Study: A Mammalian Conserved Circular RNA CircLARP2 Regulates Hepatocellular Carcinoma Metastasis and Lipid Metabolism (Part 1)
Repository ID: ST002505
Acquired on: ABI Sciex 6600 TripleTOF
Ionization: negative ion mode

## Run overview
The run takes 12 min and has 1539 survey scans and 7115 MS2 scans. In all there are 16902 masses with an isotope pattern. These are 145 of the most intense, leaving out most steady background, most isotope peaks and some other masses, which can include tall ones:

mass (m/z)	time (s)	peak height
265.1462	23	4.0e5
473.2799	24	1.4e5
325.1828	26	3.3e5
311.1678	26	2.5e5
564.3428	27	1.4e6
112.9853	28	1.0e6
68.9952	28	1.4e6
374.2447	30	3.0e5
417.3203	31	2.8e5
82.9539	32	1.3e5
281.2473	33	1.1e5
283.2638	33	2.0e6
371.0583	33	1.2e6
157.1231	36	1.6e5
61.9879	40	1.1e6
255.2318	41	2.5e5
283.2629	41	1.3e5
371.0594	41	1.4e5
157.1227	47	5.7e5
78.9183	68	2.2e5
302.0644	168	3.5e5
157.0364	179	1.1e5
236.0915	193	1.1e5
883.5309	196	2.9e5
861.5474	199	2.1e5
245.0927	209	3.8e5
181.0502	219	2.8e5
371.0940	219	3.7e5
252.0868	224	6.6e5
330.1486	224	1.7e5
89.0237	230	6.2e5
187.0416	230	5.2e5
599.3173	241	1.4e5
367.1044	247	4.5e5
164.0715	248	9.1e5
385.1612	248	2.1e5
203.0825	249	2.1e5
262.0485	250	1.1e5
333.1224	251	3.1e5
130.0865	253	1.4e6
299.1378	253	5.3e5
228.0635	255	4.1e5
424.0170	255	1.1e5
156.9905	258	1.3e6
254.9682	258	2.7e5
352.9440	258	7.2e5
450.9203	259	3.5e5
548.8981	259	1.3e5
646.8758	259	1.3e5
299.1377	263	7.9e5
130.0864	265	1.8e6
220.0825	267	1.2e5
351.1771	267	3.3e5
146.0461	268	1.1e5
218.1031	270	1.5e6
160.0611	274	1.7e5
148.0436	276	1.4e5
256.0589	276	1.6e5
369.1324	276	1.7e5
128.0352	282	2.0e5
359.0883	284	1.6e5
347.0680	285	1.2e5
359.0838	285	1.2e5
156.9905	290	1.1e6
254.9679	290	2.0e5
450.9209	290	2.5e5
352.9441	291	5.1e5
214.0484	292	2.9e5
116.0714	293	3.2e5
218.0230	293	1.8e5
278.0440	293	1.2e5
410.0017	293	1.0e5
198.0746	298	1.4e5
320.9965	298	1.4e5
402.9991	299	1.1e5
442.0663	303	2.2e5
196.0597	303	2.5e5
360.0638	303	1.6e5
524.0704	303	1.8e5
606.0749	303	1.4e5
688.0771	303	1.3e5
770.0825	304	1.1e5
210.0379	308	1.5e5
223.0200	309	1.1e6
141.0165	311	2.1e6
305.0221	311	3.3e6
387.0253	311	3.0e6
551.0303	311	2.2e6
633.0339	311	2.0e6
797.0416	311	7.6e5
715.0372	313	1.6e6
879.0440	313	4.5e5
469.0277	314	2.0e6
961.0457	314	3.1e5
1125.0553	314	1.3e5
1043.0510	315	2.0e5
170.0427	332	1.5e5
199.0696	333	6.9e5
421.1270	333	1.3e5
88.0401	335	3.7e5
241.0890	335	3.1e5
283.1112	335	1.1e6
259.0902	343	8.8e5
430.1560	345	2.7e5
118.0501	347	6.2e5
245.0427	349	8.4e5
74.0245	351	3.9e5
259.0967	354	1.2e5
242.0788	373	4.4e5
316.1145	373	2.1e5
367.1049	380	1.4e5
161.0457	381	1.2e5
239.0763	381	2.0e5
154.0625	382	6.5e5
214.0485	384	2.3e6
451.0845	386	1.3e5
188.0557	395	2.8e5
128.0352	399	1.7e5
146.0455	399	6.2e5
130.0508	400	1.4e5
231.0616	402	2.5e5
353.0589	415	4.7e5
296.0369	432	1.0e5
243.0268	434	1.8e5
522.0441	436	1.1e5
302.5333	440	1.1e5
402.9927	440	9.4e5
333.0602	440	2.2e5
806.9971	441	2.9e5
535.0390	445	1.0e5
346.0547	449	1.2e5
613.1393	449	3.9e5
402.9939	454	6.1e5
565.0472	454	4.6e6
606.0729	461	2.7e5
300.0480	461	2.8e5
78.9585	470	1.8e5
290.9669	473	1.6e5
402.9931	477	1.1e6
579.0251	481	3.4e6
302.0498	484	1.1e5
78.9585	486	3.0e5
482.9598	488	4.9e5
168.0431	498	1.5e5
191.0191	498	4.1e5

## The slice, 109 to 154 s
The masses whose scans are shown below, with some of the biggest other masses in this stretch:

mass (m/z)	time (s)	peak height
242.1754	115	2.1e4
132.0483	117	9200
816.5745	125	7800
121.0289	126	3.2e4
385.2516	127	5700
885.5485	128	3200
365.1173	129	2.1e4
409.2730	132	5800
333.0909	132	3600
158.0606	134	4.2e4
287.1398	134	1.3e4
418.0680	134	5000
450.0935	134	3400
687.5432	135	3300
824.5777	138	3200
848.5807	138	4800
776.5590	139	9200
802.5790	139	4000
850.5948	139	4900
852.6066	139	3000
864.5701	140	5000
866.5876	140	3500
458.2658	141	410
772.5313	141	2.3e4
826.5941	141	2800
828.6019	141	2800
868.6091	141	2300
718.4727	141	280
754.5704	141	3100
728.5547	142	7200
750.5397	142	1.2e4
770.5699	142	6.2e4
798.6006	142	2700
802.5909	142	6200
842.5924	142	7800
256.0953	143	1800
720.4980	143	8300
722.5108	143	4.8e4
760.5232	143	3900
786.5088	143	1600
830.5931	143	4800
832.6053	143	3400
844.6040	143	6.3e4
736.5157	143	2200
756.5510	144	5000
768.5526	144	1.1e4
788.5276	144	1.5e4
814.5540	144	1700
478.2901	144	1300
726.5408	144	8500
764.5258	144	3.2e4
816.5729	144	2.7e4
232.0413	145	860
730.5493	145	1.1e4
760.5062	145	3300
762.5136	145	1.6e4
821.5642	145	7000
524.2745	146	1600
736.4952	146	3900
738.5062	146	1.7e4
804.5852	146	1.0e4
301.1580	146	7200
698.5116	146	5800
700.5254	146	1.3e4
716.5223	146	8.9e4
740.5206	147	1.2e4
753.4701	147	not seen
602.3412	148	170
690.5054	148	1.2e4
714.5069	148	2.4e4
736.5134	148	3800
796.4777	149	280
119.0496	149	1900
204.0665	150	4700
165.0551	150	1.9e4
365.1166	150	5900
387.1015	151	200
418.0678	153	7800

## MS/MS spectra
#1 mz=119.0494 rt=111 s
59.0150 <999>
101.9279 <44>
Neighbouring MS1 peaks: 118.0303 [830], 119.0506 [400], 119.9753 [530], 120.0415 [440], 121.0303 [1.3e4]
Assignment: Best ion formula, uncertain: C8H7O-. A better scan would help confirm this. Much of the strong signal is not assigned to this ion. The spectrum may be mixed.

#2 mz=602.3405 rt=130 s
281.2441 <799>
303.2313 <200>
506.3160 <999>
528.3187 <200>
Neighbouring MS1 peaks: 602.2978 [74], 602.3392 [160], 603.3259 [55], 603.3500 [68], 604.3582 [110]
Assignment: Composition C28H54NNaO9P-; not identified further. Another ion of the same compound would help confirm this. The spectrum may be mixed.

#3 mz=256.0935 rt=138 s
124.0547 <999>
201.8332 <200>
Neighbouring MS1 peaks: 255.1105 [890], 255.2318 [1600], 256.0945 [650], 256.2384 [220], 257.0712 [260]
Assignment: Best ion formula, uncertain: C10H14N3O5-. A better scan would help confirm this. Much of the strong signal is not assigned to this ion.

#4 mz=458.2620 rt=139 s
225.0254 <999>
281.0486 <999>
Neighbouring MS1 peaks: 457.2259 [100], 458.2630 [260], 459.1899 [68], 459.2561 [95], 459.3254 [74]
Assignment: Best ion formula, uncertain: C21H42NNaO6P-. Another ion of the same compound would help confirm this.

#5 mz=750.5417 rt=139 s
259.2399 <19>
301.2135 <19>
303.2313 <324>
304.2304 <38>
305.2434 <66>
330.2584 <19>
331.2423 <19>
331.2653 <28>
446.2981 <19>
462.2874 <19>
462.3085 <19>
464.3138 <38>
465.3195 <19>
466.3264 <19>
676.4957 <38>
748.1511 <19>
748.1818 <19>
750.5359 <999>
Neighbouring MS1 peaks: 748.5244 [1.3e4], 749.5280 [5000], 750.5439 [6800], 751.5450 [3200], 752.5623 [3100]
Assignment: Level 3: C43H78NO7P | [M-H]- | PE O-38:5 or isomer. Class: ether phosphatidylethanolamine.
Peak assignments:
- 750.5359 C43H77NO7P- (precursor)
- 464.3138 C23H47NO6P-
- 304.2304 C19H30NO2-
- 303.2313 C20H31O2-

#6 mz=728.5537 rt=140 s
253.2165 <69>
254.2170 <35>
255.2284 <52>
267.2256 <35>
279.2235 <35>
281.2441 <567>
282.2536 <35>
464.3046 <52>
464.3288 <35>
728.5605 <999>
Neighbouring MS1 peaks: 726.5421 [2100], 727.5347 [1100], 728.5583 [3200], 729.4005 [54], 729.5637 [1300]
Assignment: Composition C41H79NO7P-; not identified further.

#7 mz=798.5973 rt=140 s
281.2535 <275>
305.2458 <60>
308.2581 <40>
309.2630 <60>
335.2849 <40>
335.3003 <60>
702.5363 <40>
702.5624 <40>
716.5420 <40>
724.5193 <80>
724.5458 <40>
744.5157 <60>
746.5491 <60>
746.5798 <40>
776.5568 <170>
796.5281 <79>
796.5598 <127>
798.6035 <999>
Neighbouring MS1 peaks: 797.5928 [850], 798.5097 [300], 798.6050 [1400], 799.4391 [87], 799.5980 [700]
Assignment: Best ion formula, uncertain: C45H85NO8P-.

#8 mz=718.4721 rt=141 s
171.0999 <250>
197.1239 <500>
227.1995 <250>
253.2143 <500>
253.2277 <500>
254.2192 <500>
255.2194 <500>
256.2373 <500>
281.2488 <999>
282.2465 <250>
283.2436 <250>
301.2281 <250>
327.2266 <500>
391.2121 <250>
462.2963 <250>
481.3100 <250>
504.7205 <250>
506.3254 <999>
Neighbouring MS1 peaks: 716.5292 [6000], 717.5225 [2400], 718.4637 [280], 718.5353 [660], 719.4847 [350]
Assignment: Best ion formula, uncertain: C39H70NNaO7P-. Another ion of the same compound would help confirm this.
Peak assignments:
- 283.2436 C21H31-
- 281.2488 C18H33O2-
- 253.2143 C14H30NaO2-
- 171.0999 C7H16NaO3-

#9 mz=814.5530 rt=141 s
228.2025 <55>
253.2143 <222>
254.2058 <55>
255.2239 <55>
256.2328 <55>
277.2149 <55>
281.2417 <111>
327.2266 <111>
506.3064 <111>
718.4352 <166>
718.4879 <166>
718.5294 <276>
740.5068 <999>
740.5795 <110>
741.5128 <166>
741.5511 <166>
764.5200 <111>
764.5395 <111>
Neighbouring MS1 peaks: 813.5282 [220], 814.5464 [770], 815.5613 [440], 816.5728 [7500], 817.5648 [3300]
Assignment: Composition C44H81NO10P-; not identified further. A better scan would help confirm this.

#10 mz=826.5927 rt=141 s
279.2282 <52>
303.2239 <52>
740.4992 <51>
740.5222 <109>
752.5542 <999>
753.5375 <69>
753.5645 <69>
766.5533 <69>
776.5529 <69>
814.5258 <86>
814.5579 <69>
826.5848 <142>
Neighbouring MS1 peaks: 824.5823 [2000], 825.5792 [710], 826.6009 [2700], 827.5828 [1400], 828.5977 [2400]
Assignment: A weak lead: PC O-36:4, C44H82NO7P, [M+CH3COO]-.
Peak assignments:
- 752.5542 C43H79NO7P- (loss of C3H6O2)
- 740.5222 C41H75NO8P- (loss of C5H10O)

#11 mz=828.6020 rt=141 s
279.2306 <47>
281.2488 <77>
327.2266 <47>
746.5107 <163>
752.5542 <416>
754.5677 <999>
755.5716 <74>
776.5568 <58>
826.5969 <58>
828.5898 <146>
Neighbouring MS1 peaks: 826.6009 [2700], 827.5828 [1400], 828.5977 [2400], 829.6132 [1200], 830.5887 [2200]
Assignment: Best ion formula, uncertain: C46H85NO9P-. What was isolated is the M+2 isotope of that ion.

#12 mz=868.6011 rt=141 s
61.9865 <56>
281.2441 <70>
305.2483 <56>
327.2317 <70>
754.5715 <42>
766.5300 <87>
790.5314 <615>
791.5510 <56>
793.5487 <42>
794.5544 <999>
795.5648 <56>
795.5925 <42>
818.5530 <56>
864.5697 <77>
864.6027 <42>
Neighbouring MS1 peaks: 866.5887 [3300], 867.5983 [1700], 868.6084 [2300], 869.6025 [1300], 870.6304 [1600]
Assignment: Composition C48H87NO10P-; not identified further. A better scan would help confirm this.

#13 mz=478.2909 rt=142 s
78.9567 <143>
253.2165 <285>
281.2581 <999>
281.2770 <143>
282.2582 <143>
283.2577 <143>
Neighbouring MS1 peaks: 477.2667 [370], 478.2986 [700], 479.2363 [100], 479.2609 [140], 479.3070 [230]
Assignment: Composition C23H45NO7P-; not identified further. A better scan would help confirm this.

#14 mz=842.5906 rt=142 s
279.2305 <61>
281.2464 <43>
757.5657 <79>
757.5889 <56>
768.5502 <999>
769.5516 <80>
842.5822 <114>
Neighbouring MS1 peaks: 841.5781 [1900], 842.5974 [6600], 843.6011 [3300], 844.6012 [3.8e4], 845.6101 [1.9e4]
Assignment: Composition C46H85NO10P-; not identified further.
Peak assignments:
- 842.5822 C46H85NO10P- (precursor)
- 768.5502 C43H79NO8P- (loss of C3H6O2)
- 281.2464 C18H33O2-

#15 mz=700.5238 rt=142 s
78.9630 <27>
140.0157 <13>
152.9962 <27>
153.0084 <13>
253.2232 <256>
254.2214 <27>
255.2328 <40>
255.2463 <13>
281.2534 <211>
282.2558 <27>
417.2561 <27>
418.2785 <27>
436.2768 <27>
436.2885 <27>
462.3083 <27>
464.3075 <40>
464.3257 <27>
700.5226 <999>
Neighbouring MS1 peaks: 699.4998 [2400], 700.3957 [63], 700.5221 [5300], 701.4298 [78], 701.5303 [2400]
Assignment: Composition C39H75NO7P-; not identified further. A better scan would help confirm this.

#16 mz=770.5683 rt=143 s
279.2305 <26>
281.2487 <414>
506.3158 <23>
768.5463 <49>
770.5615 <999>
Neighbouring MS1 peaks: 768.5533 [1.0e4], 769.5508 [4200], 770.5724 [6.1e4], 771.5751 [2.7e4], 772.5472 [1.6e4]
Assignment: A weak lead: PE 38:3, C43H80NO8P, [M-H]-. What was isolated is the M+2 isotope of that ion.

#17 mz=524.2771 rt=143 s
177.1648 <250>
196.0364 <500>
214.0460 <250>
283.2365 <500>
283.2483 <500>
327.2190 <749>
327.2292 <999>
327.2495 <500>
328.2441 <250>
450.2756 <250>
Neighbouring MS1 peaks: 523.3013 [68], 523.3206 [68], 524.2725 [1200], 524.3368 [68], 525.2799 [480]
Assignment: A weak lead: LPE 22:6, C27H44NO7P, [M-H]-.

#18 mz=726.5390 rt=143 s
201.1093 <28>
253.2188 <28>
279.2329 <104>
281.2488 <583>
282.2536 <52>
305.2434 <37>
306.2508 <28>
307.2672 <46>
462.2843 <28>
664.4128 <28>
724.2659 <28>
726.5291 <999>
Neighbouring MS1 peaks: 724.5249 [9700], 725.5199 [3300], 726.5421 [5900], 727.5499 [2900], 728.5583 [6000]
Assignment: [M-H]- of C41H78NO7P. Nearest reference: PE O-36:3; the fit is partial.
Peak assignments:
- 281.2488 C18H33O2-
- 279.2329 C18H31O2-

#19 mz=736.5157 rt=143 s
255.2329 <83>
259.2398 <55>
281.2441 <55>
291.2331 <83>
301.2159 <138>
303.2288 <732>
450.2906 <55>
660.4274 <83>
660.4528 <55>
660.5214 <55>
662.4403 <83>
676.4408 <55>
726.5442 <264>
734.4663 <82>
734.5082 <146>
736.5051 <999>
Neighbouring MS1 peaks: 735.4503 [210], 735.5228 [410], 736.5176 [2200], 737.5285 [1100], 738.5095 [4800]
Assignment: Composition C38H75NO10P-; not identified further. A better scan would help confirm this. Much of the strong signal is not assigned to this ion.

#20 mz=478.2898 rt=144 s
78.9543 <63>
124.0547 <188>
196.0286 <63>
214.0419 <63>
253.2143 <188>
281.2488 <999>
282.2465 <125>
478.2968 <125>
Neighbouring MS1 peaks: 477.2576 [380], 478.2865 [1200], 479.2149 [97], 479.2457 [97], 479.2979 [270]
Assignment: Likely formula C23H46NO7P ([M-H]-, ion C23H45NO7P-). Likely class: Glycerophospholipids.
Peak assignments:
- 478.2968 C23H45NO7P- (precursor)
- 281.2488 C18H33O2- (loss of C5H12NO5P)

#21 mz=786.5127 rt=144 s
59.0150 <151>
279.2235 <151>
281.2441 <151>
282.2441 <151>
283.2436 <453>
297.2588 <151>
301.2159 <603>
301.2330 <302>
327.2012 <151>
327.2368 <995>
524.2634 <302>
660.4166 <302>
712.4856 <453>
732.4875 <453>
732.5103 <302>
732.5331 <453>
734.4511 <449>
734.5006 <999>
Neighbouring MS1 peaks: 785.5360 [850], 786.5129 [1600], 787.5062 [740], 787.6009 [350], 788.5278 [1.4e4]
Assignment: Best ion formula, uncertain: C45H73NO8P-. A better scan would help confirm this.

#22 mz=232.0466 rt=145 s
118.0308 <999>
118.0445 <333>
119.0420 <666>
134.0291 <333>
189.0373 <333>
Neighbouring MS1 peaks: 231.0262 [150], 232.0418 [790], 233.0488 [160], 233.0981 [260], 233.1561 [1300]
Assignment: Best ion formula, uncertain: C9H6N5O3-. A better scan would help confirm this. Much of the strong signal is not assigned to this ion.

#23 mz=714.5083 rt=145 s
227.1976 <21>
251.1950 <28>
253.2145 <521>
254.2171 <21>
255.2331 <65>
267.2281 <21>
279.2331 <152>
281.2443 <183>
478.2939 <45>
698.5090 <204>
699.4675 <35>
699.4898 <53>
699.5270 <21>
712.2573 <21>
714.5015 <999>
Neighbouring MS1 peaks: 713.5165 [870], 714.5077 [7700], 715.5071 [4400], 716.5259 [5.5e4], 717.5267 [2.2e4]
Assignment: phosphatidylethanolamine; PE 16:0_18:2; C39H74NO8P; [M-H]-. Double-bond positions are not determined.
Peak assignments:
- 714.5015 C39H73NO8P- (precursor)
- 478.2939 C23H45NO7P-
- 279.2331 C18H31O2-
- 255.2331 C16H31O2-

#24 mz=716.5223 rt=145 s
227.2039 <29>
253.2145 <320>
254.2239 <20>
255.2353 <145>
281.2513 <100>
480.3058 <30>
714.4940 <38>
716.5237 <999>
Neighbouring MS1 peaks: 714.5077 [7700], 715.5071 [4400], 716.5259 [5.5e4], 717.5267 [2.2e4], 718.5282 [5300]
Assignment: Composition C39H75NO8P-; not identified further.

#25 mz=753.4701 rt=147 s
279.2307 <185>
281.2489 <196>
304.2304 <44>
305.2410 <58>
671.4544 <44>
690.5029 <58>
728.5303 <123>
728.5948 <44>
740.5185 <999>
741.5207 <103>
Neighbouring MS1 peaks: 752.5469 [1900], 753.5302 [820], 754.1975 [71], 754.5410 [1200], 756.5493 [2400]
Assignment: Best ion formula, uncertain: C41H70O10P-. Much of the strong signal is not assigned to this ion.

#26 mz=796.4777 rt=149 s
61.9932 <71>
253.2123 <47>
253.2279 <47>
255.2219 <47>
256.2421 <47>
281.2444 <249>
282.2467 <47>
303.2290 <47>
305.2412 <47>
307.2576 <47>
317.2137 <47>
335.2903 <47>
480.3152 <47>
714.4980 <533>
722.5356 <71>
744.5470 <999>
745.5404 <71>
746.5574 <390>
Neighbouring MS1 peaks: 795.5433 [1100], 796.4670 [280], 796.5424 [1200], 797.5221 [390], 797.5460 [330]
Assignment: Best ion formula, uncertain: C42H71NO11P-.

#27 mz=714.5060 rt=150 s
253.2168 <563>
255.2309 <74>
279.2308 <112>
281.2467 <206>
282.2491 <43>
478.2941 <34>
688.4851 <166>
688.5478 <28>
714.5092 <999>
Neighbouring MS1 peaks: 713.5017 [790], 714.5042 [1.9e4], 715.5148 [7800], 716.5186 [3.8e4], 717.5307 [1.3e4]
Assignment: Composition C39H73NO8P-; not identified further.
Peak assignments:
- 714.5092 C39H73NO8P- (precursor)
- 478.2941 C23H45NO7P-
- 281.2467 C18H33O2-
- 279.2308 C18H31O2-
- 255.2309 C16H31O2-
- 253.2168 C16H29O2-

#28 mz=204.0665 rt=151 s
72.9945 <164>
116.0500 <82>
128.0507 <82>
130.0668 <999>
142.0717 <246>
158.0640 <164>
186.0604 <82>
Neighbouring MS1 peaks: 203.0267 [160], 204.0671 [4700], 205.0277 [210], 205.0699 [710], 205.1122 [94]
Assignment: Composition C11H10NO3-; not identified further.
Peak assignments:
- 130.0668 C9H8N- (loss of C2H2O3)
- 128.0507 C9H6N- (loss of C2H4O3)
- 116.0500 C8H6N- (loss of C3H4O3)

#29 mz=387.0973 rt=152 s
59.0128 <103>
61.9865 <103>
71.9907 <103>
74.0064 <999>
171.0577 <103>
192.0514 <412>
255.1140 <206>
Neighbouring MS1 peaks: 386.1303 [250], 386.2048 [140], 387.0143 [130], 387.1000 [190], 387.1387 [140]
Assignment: Low-mass fragments fit 59.0128 C2H3O2-. Ranked ion formulas (unconfirmed): C17H18F3N2O3S-, score 0.11. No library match. The spectrum may be mixed.

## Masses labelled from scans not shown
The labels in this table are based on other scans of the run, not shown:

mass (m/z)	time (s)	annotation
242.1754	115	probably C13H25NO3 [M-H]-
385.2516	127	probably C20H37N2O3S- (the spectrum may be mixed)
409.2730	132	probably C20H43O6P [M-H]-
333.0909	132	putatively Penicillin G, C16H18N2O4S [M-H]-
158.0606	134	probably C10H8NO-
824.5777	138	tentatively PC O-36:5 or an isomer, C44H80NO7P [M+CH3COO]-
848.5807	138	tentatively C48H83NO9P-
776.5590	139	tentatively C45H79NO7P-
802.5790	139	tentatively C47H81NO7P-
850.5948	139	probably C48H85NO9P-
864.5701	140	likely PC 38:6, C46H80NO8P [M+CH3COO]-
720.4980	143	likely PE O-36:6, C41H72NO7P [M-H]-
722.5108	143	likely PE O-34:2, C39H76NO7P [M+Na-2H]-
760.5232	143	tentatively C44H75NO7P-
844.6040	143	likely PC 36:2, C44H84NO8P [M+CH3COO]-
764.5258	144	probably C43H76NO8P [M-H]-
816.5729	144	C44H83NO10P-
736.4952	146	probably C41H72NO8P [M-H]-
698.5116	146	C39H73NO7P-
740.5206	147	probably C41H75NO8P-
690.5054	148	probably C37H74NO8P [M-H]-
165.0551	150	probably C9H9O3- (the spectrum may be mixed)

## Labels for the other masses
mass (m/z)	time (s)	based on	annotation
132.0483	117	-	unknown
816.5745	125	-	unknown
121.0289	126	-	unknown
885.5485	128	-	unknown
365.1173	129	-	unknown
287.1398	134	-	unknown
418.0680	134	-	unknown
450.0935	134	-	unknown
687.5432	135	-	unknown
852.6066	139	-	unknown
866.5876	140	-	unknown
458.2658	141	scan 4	tentatively C21H42NNaO6P-
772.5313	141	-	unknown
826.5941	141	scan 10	tentatively PC O-36:4, C44H82NO7P [M+CH3COO]-
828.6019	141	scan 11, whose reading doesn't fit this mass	unknown
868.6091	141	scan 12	probably C48H87NO10P-
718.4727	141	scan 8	tentatively C39H70NNaO7P-
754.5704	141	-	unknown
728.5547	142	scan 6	probably C41H79NO7P-
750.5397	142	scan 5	tentatively PE O-38:5 or an isomer, C43H78NO7P [M-H]-
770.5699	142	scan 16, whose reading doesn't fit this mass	unknown
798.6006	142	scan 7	tentatively C45H85NO8P-
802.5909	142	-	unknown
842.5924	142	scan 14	C46H85NO10P-
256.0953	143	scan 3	tentatively C10H14N3O5- (the spectrum may be mixed)
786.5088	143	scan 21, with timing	tentatively C45H73NO8P-, though it may just be [M+Na-2H]- of the molecule that gives 764.5258 (C43H76NO8P)
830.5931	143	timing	probably [M+HCOO]- of the molecule that gives 844.6040 (likely PC 36:2)
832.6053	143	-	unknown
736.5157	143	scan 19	probably C38H75NO10P- (the spectrum may be mixed)
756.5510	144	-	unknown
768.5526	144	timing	probably an in-source fragment of the molecule that gives 842.5924 (C46H85NO10P-)
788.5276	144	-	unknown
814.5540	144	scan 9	probably C44H81NO10P-
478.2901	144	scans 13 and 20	probably C23H46NO7P [M-H]-
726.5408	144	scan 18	tentatively PE O-36:3 or an isomer, C41H78NO7P [M-H]-
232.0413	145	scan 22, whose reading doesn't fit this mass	unknown
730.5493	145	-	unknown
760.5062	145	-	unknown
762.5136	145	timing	probably [M+Cl]- of the molecule that gives 726.5408 (tentatively PE O-36:3 or an isomer)
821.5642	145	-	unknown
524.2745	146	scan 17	tentatively LPE 22:6, C27H44NO7P [M-H]-
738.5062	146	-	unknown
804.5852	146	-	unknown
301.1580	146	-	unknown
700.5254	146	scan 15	probably C39H75NO7P-
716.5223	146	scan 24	probably C39H75NO8P-
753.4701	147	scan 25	tentatively C41H70O10P- (the spectrum may be mixed) (not in the survey scan, so doubtful)
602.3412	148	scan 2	probably C28H54NNaO9P- (the spectrum may be mixed)
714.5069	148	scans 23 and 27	PE 16:0_18:2, C39H74NO8P [M-H]-
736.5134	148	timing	probably [M+HCOO]- of the molecule that gives 690.5054 (C37H74NO8P)
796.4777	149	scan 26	tentatively C42H71NO11P-
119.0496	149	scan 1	tentatively C8H7O- (the spectrum may be mixed)
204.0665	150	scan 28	C11H10NO3-
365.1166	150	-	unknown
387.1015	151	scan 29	unknown
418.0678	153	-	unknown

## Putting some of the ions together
- At 143 s, 2 masses probably come from one molecule, likely PC 36:2 (C44H84NO8P): 844.6040 [M+CH3COO]- and 830.5931 [M+HCOO]-.
- At 144 s, 2 masses probably come from one molecule, tentatively PE O-36:3 or an isomer (C41H78NO7P): 726.5408 [M-H]- and 762.5136 [M+Cl]-.
- At 148 s, 2 masses probably come from one molecule, C37H74NO8P: 690.5054 [M-H]- and 736.5134 [M+HCOO]-.